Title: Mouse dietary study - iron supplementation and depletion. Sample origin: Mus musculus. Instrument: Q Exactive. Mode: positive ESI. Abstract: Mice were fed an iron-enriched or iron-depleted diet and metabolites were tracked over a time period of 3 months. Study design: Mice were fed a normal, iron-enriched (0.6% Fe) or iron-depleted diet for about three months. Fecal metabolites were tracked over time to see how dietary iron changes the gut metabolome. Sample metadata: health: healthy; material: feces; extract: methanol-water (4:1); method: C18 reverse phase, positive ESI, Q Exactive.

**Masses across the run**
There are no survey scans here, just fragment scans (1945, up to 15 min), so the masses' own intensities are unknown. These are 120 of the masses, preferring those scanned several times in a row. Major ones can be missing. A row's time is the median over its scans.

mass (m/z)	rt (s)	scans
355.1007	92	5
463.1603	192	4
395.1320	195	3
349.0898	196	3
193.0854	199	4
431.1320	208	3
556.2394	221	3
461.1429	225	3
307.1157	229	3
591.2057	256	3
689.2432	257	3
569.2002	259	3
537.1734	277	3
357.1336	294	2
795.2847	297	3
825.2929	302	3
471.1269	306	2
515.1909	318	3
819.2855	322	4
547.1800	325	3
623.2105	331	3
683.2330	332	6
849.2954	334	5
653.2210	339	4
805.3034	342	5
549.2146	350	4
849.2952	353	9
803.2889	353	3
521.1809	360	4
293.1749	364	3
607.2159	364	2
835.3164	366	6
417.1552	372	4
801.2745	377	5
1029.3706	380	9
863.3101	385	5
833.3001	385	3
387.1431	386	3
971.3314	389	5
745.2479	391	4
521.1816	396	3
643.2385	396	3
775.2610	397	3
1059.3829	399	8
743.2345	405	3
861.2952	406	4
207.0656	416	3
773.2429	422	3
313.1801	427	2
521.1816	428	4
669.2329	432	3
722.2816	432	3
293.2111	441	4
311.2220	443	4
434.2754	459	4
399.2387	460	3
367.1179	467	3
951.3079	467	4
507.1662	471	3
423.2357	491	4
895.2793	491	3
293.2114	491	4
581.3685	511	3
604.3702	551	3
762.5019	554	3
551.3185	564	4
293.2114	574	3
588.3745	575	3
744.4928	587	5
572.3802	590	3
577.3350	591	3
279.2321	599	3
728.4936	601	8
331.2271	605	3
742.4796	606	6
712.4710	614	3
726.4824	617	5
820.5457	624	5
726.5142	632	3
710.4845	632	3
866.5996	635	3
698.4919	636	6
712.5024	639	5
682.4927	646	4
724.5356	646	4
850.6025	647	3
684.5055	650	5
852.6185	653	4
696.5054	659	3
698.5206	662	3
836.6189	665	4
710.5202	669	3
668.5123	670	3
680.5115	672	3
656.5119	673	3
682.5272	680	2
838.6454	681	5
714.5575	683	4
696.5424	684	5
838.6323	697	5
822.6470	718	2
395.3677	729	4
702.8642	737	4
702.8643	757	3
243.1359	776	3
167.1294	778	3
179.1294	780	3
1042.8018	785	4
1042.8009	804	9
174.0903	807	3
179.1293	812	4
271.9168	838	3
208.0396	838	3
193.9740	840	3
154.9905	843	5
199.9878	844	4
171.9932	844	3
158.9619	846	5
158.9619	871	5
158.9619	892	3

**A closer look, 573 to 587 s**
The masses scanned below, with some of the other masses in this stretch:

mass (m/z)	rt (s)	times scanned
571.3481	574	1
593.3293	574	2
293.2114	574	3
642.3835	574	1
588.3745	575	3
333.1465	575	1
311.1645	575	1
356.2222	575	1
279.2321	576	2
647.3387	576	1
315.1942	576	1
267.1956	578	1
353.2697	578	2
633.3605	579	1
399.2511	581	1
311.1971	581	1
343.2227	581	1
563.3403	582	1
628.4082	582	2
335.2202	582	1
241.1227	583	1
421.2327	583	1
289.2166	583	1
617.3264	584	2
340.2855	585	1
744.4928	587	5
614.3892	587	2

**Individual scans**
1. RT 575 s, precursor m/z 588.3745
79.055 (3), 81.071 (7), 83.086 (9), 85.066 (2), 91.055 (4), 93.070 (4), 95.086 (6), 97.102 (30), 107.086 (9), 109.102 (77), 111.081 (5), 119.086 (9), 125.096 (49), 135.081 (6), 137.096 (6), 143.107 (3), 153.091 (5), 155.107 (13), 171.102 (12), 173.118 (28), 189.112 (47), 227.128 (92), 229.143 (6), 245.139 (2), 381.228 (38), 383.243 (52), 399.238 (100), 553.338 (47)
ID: Tentative composition C30H54NO10+.
Peaks:
- 81.071: C6H9+
- 83.086: C6H11+
- 95.086: C7H11+
- 97.102: C7H13+
- 107.086: C8H11+
- 109.102: C8H13+
- 111.081: C7H11O+
- 119.086: C9H11+
- 125.096: C8H13O+
- 135.081: C9H11O+
- 137.096: C9H13O+
- 153.091: C9H13O2+
- 155.107: C9H15O2+
- 171.102: C9H15O3+
- 173.118: C9H17O3+
- 189.112: C9H17O4+
- 227.128: C12H19O4+
- 229.143: C12H21O4+
- 381.228: C21H33O6+
- 383.243: C21H35O6+
- 399.238: C21H35O7+ loss of C9H19NO3
- 553.338: C30H49O9+ loss of H2O + NH3

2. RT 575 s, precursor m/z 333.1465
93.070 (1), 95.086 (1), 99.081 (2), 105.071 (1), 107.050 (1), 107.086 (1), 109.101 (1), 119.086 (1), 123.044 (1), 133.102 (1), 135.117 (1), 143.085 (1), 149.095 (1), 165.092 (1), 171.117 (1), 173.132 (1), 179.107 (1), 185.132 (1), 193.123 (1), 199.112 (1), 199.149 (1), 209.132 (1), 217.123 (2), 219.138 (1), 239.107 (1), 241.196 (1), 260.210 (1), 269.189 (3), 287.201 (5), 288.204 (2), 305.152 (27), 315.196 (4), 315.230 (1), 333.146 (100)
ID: The ion is C20H22NaO3+. This ion alone may not settle the call.
Peaks:
- 93.070: C7H9+
- 99.081: C6H11O+
- 107.050: C7H7O+
- 165.092: C10H13O2+ loss of C10H9NaO
- 199.112: C14H15O+ loss of C6H7NaO2
- 217.123: C14H17O2+ loss of C6H5NaO
- 305.152: C19H22NaO2+ loss of CO
- 333.146: C20H22NaO3+ (precursor)

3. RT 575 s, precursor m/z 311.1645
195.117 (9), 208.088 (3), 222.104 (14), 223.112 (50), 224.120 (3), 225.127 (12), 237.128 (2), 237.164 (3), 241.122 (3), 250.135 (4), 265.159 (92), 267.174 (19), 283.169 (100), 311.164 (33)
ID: The ion is C20H23O3+.
Peaks:
- 195.117: C15H15+ loss of C5H8O3
- 222.104: C16H14O+•
- 223.112: C16H15O+ loss of C4H8O2
- 225.127: C16H17O+ loss of C4H6O2
- 265.159: C19H21O+ loss of CH2O2
- 267.174: C19H23O+ loss of CO2
- 283.169: C19H23O2+ loss of CO
- 311.164: C20H23O3+ (precursor)

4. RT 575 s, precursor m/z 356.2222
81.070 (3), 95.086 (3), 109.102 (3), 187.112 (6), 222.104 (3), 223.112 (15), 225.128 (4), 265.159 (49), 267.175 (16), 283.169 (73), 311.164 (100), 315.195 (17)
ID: The ion is C22H30NO3+. This ion alone may not settle the call.
Peaks:
- 187.112: C13H15O+ loss of C9H15NO2
- 223.112: C16H15O+ loss of C6H15NO2
- 225.128: C16H17O+ loss of C6H13NO2
- 265.159: C19H21O+ loss of C3H9NO2
- 267.175: C19H23O+ loss of C3H7NO2
- 283.169: C19H23O2+ loss of C3H7NO
- 311.164: C20H23O3+ loss of C2H7N

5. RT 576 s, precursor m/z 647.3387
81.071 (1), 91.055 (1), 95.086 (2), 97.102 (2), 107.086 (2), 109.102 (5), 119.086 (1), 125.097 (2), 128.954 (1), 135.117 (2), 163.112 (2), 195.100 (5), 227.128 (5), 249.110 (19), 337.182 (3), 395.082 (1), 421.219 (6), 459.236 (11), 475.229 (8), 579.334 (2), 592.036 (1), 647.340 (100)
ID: Likely formula C33H52O11 ([M+Na]+, ion C33H52NaO11+). This ion alone may not settle the call.
Peaks:
- 81.071: C6H9+
- 91.055: C7H7+
- 95.086: C7H11+
- 97.102: C7H13+
- 107.086: C8H11+
- 109.102: C8H13+
- 119.086: C9H11+
- 125.097: C8H13O+
- 135.117: C10H15+
- 163.112: C11H15O+
- 195.100: C9H16NaO3+
- 227.128: C12H19O4+
- 249.110: C12H18NaO4+
- 337.182: C22H25O3+
- 459.236: C24H36NaO7+ loss of C9H16O4
- 647.340: C33H52NaO11+ (precursor)

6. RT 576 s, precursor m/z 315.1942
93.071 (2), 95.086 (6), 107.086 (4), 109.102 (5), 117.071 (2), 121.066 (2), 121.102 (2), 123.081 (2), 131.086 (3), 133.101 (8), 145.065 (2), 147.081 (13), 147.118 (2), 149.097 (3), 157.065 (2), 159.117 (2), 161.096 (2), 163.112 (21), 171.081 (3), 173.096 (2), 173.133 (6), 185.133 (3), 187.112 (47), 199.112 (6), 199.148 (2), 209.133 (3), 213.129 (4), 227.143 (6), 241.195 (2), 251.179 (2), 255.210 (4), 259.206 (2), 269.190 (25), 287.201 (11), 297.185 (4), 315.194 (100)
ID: Precursor loses CO to 287.201, CH2O2 to 269.190. By mass alone: 173.133 C13H17+, 163.112 C11H15O+, 149.097 C10H13O+, 133.101 C10H13+, 131.086 C10H11+, 109.102 C8H13+, 107.086 C8H11+, 95.086 C7H11+.

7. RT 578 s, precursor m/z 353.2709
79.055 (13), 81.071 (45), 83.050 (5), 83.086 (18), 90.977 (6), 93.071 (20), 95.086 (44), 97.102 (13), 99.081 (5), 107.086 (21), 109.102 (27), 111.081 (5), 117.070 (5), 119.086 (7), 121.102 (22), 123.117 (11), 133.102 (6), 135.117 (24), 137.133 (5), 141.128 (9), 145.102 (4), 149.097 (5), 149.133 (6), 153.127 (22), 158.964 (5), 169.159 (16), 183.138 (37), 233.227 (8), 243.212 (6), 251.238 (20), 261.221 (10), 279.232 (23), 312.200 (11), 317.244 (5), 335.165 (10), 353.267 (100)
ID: By mass alone: 169.159 C11H21O+, 149.133 C11H17+, 149.097 C10H13O+, 141.128 C9H17O+, 137.133 C10H17+, 135.117 C10H15+, 133.102 C10H13+, 123.117 C9H15+, 121.102 C9H13+, 119.086 C9H11+, 111.081 C7H11O+, 109.102 C8H13+, 107.086 C8H11+, 99.081 C6H11O+, 97.102 C7H13+, 95.086 C7H11+, 93.071 C7H9+, 83.086 C6H11+, 83.050 C5H7O+, 81.071 C6H9+, 79.055 C6H7+.

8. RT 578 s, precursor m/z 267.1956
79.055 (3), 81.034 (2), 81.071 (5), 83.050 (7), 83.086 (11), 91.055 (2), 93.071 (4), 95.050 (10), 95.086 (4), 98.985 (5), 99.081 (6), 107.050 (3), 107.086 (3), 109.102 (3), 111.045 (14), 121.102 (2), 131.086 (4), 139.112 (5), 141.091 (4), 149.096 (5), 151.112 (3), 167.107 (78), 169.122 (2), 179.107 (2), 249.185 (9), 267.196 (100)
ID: The ion is C16H27O3+.
Peaks:
- 81.071: C6H9+ loss of C10H18O3
- 83.050: C5H7O+ loss of C11H20O2
- 83.086: C6H11+ loss of C10H16O3
- 93.071: C7H9+ loss of C9H18O3
- 95.050: C6H7O+ loss of C10H20O2
- 95.086: C7H11+ loss of C9H16O3
- 99.081: C6H11O+ loss of C10H16O2
- 111.045: C6H7O2+ loss of C10H20O
- 131.086: C10H11+
- 139.112: C9H15O+ loss of C7H12O2
- 141.091: C8H13O2+ loss of C8H14O
- 149.096: C10H13O+ loss of C6H14O2
- 151.112: C10H15O+ loss of C6H12O2
- 167.107: C10H15O2+ loss of C6H12O
- 249.185: C16H25O2+ loss of H2O
- 267.196: C16H27O3+ (precursor)

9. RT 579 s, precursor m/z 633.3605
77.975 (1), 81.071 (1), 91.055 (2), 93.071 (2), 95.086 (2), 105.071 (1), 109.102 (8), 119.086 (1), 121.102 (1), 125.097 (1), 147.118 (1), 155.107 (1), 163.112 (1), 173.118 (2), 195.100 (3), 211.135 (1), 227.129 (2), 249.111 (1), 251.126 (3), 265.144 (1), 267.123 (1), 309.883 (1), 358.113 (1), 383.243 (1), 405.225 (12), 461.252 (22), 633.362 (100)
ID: By mass alone: 173.118 C9H17O3+, 163.112 C11H15O+, 155.107 C9H15O2+, 125.097 C8H13O+, 121.102 C9H13+, 119.086 C9H11+, 109.102 C8H13+, 95.086 C7H11+, 93.071 C7H9+, 91.055 C7H7+, 81.071 C6H9+.

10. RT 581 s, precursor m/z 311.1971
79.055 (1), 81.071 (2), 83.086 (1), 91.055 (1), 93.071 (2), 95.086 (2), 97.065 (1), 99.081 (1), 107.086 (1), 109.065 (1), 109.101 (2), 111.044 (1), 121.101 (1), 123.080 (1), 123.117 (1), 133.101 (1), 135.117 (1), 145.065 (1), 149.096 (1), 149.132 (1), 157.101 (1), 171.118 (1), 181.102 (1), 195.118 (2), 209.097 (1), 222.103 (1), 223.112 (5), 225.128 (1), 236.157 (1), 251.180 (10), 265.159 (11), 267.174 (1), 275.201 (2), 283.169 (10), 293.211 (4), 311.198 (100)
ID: Tentative composition C16H27N2O4+. This spectrum alone may not be enough to confirm it.

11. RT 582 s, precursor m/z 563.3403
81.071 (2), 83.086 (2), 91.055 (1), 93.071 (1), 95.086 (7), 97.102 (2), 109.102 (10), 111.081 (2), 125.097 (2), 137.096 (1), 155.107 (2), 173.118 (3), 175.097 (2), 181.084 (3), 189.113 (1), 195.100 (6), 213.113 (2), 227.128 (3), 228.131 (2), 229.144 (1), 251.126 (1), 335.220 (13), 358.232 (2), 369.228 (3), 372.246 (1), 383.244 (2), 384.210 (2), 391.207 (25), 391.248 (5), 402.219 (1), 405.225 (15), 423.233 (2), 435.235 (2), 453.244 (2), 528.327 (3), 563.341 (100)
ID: By mass alone: 173.118 C9H17O3+, 155.107 C9H15O2+, 125.097 C8H13O+, 111.081 C7H11O+, 109.102 C8H13+, 97.102 C7H13+, 95.086 C7H11+, 81.071 C6H9+.

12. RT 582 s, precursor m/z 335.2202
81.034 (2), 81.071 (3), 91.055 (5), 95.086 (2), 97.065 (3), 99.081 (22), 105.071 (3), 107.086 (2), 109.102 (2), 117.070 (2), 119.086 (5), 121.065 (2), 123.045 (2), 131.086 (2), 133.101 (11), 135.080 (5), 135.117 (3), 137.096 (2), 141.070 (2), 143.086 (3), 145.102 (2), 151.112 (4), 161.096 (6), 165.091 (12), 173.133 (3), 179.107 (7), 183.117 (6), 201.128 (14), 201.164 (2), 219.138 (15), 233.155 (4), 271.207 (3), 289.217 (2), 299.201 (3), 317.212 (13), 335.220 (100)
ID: Tentative formulas, best first: C18H32NaO4+, score 0.12. By mass alone: 173.133 C13H17+, 151.112 C10H15O+, 145.102 C11H13+, 137.096 C9H13O+, 135.117 C10H15+, 135.080 C9H11O+, 133.101 C10H13+, 131.086 C10H11+, 123.045 C7H7O2+, 121.065 C8H9O+, 119.086 C9H11+, 117.070 C9H9+, 109.102 C8H13+, 107.086 C8H11+, 105.071 C8H9+, 99.081 C6H11O+, 97.065 C6H9O+, 95.086 C7H11+, 91.055 C7H7+, 81.071 C6H9+. Possible markers: 91.055 (benzyl or tropylium).

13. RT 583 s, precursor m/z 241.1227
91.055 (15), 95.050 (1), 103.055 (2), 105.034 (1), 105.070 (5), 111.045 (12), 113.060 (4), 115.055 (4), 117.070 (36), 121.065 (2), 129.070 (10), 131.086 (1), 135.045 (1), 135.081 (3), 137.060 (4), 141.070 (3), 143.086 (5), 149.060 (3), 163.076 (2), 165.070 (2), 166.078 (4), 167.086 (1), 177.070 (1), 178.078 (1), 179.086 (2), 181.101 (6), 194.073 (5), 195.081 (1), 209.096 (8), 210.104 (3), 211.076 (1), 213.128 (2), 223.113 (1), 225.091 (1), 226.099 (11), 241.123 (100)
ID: The ion is C16H17O2+.
Peaks:
- 91.055: C7H7+ loss of C9H10O2
- 103.055: C8H7+ loss of C8H10O2
- 105.070: C8H9+ loss of C8H8O2
- 111.045: C6H7O2+ loss of C10H10
- 113.060: C6H9O2+ loss of C10H8
- 115.055: C9H7+ loss of C7H10O2
- 117.070: C9H9+ loss of C7H8O2
- 121.065: C8H9O+ loss of C8H8O
- 129.070: C10H9+ loss of C6H8O2
- 135.081: C9H11O+ loss of C7H6O
- 137.060: C8H9O2+ loss of C8H8
- 141.070: C11H9+ loss of C5H8O2
- 143.086: C11H11+ loss of C5H6O2
- 149.060: C9H9O2+ loss of C7H8
- 163.076: C10H11O2+ loss of C6H6
- 165.070: C13H9+ loss of C3H8O2
- 166.078: C13H10+•
- 179.086: C14H11+ loss of C2H6O2
- 181.101: C14H13+ loss of C2H4O2
- 194.073: C14H10O+•
- 209.096: C15H13O+ loss of CH4O
- 213.128: C15H17O+ loss of CO
- 226.099: C15H14O2+•
- 241.123: C16H17O2+ (precursor)

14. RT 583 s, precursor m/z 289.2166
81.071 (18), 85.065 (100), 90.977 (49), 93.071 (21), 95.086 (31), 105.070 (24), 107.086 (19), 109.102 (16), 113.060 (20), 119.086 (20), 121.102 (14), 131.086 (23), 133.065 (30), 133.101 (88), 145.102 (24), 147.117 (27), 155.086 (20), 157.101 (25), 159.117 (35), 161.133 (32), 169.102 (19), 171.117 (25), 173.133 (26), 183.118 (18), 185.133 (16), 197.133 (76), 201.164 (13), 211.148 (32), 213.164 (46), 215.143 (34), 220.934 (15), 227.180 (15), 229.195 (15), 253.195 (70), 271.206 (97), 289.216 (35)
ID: The ion is C19H29O2+.
Peaks:
- 81.071: C6H9+
- 85.065: C5H9O+
- 93.071: C7H9+ loss of C12H20O2
- 95.086: C7H11+ loss of C12H18O2
- 105.070: C8H9+ loss of C11H20O2
- 107.086: C8H11+ loss of C11H18O2
- 109.102: C8H13+ loss of C11H16O2
- 113.060: C6H9O2+ loss of C13H20
- 119.086: C9H11+ loss of C10H18O2
- 121.102: C9H13+ loss of C10H16O2
- 131.086: C10H11+ loss of C9H18O2
- 133.065: C9H9O+ loss of C10H20O
- 133.101: C10H13+ loss of C9H16O2
- 145.102: C11H13+ loss of C8H16O2
- 147.117: C11H15+ loss of C8H14O2
- 155.086: C12H11+
- 157.101: C12H13+ loss of C7H16O2
- 159.117: C12H15+ loss of C7H14O2
- 161.133: C12H17+ loss of C7H12O2
- 171.117: C13H15+ loss of C6H14O2
- 173.133: C13H17+ loss of C6H12O2
- 185.133: C14H17+ loss of C5H12O2
- 201.164: C15H21+ loss of C4H8O2
- 211.148: C16H19+
- 213.164: C16H21+ loss of C3H8O2
- 215.143: C15H19O+ loss of C4H10O
- 227.180: C17H23+ loss of C2H6O2
- 229.195: C17H25+ loss of C2H4O2
- 253.195: C19H25+ loss of 2 H2O
- 271.206: C19H27O+ loss of H2O
- 289.216: C19H29O2+ (precursor)

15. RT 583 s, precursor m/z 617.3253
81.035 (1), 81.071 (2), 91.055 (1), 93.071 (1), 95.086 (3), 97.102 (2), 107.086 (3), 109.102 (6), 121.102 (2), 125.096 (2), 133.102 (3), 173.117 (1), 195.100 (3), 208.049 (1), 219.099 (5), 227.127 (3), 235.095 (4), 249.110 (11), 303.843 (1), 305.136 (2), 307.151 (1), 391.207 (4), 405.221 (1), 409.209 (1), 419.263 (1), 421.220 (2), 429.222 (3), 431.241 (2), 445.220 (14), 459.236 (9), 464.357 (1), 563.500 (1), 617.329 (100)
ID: By mass alone: 133.102 C10H13+, 125.096 C8H13O+, 121.102 C9H13+, 109.102 C8H13+, 107.086 C8H11+, 97.102 C7H13+, 95.086 C7H11+, 93.071 C7H9+, 91.055 C7H7+.

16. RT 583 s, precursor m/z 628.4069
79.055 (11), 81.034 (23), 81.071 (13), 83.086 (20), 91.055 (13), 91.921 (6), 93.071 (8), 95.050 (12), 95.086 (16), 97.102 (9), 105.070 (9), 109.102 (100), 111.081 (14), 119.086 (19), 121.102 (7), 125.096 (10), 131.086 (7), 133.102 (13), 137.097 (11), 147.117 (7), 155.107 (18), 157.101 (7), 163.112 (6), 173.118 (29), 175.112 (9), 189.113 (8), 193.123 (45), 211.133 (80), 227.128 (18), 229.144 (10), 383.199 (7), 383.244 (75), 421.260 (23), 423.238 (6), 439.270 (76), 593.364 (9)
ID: Tentative formulas, best first: C33H58NO10+, score 0.72. If right, neutral C33H54O10, [M+NH4]+. If C33H58NO10+: fragments: 439.270 C24H39O7+, 423.238 C23H35O7+, 421.260 C24H37O6+, 383.244 C21H35O6+, 229.144 C12H21O4+, 227.128 C12H19O4+, 211.133 C12H19O3+, 193.123 C12H17O2+, 189.113 C9H17O4+, 175.112 C12H15O+, 173.118 C9H17O3+, 163.112 C11H15O+, 157.101 C12H13+, 155.107 C9H15O2+, 147.117 C11H15+, 137.097 C9H13O+, 133.102 C10H13+, 131.086 C10H11+, 125.096 C8H13O+, 121.102 C9H13+, 119.086 C9H11+, 111.081 C7H11O+, 109.102 C8H13+, 105.070 C8H9+, 97.102 C7H13+, 95.086 C7H11+, 95.050 C6H7O+, 93.071 C7H9+, 91.055 C7H7+, 83.086 C6H11+, 81.071 C6H9+, 81.034 C5H5O+, 79.055 C6H7+.

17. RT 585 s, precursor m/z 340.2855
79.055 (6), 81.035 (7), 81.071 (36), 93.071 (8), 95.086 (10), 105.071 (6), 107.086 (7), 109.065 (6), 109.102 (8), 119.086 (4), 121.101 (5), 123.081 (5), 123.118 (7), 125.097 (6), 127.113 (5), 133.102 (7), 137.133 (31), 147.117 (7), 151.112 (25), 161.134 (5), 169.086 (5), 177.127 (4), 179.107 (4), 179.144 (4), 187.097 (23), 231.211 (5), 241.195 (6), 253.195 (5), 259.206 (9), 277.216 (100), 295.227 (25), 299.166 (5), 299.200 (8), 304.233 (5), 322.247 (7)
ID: Likely formula C20H34O3 ([M+NH4]+, ion C20H38NO3+).
Peaks:
- 79.055: C6H7+
- 81.035: C5H5O+
- 81.071: C6H9+
- 93.071: C7H9+
- 95.086: C7H11+
- 105.071: C8H9+
- 107.086: C8H11+
- 109.065: C7H9O+
- 109.102: C8H13+
- 121.101: C9H13+
- 123.081: C8H11O+
- 123.118: C9H15+
- 125.097: C8H13O+
- 127.113: C8H15O+
- 133.102: C10H13+
- 137.133: C10H17+
- 147.117: C11H15+
- 151.112: C10H15O+ loss of C10H23NO2
- 169.086: C9H13O3+ loss of C11H25N
- 177.127: C12H17O+
- 179.144: C12H19O+ loss of C8H19NO2
- 231.211: C17H27+
- 241.195: C18H25+
- 259.206: C18H27O+
- 277.216: C18H29O2+
- 295.227: C18H31O3+ loss of C2H7N

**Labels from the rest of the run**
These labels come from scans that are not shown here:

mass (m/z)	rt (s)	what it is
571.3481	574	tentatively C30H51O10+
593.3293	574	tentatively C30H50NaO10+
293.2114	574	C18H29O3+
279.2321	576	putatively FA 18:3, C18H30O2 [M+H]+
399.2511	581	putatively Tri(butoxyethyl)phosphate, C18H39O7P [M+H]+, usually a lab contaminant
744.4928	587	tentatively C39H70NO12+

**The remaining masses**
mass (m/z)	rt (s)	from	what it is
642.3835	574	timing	probably [M+NH4]+ of the molecule that gives 647.3387 (C33H52O11)
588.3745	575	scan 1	tentatively C30H54NO10+
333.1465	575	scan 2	probably C20H22NaO3+
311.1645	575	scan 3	C20H23O3+
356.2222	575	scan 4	probably C22H30NO3+
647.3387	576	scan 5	probably C33H52O11 [M+Na]+
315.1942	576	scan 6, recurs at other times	unlabelled (perhaps background, or a peak's tail)
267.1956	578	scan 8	C16H27O3+
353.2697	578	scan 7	unlabelled
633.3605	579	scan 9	unlabelled
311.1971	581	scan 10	tentatively C16H27N2O4+
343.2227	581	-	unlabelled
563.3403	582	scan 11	unlabelled
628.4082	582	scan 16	unlabelled
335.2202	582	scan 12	unlabelled
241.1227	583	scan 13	C16H17O2+
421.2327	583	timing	probably [M+Na]+ of the molecule that gives 399.2511 (putatively Tri(butoxyethyl)phosphate), usually a lab contaminant
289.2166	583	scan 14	C19H29O2+
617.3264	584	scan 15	unlabelled
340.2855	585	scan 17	probably C20H34O3 [M+NH4]+
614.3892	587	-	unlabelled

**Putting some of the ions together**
- At 576 s, 2 masses probably come from one molecule, C33H52O11: 647.3387 [M+Na]+ and 642.3835 [M+NH4]+.
- At 581 s, 2 masses probably come from one molecule, putatively Tri(butoxyethyl)phosphate (C18H39O7P), usually a lab contaminant: 399.2511 [M+H]+ and 421.2327 [M+Na]+.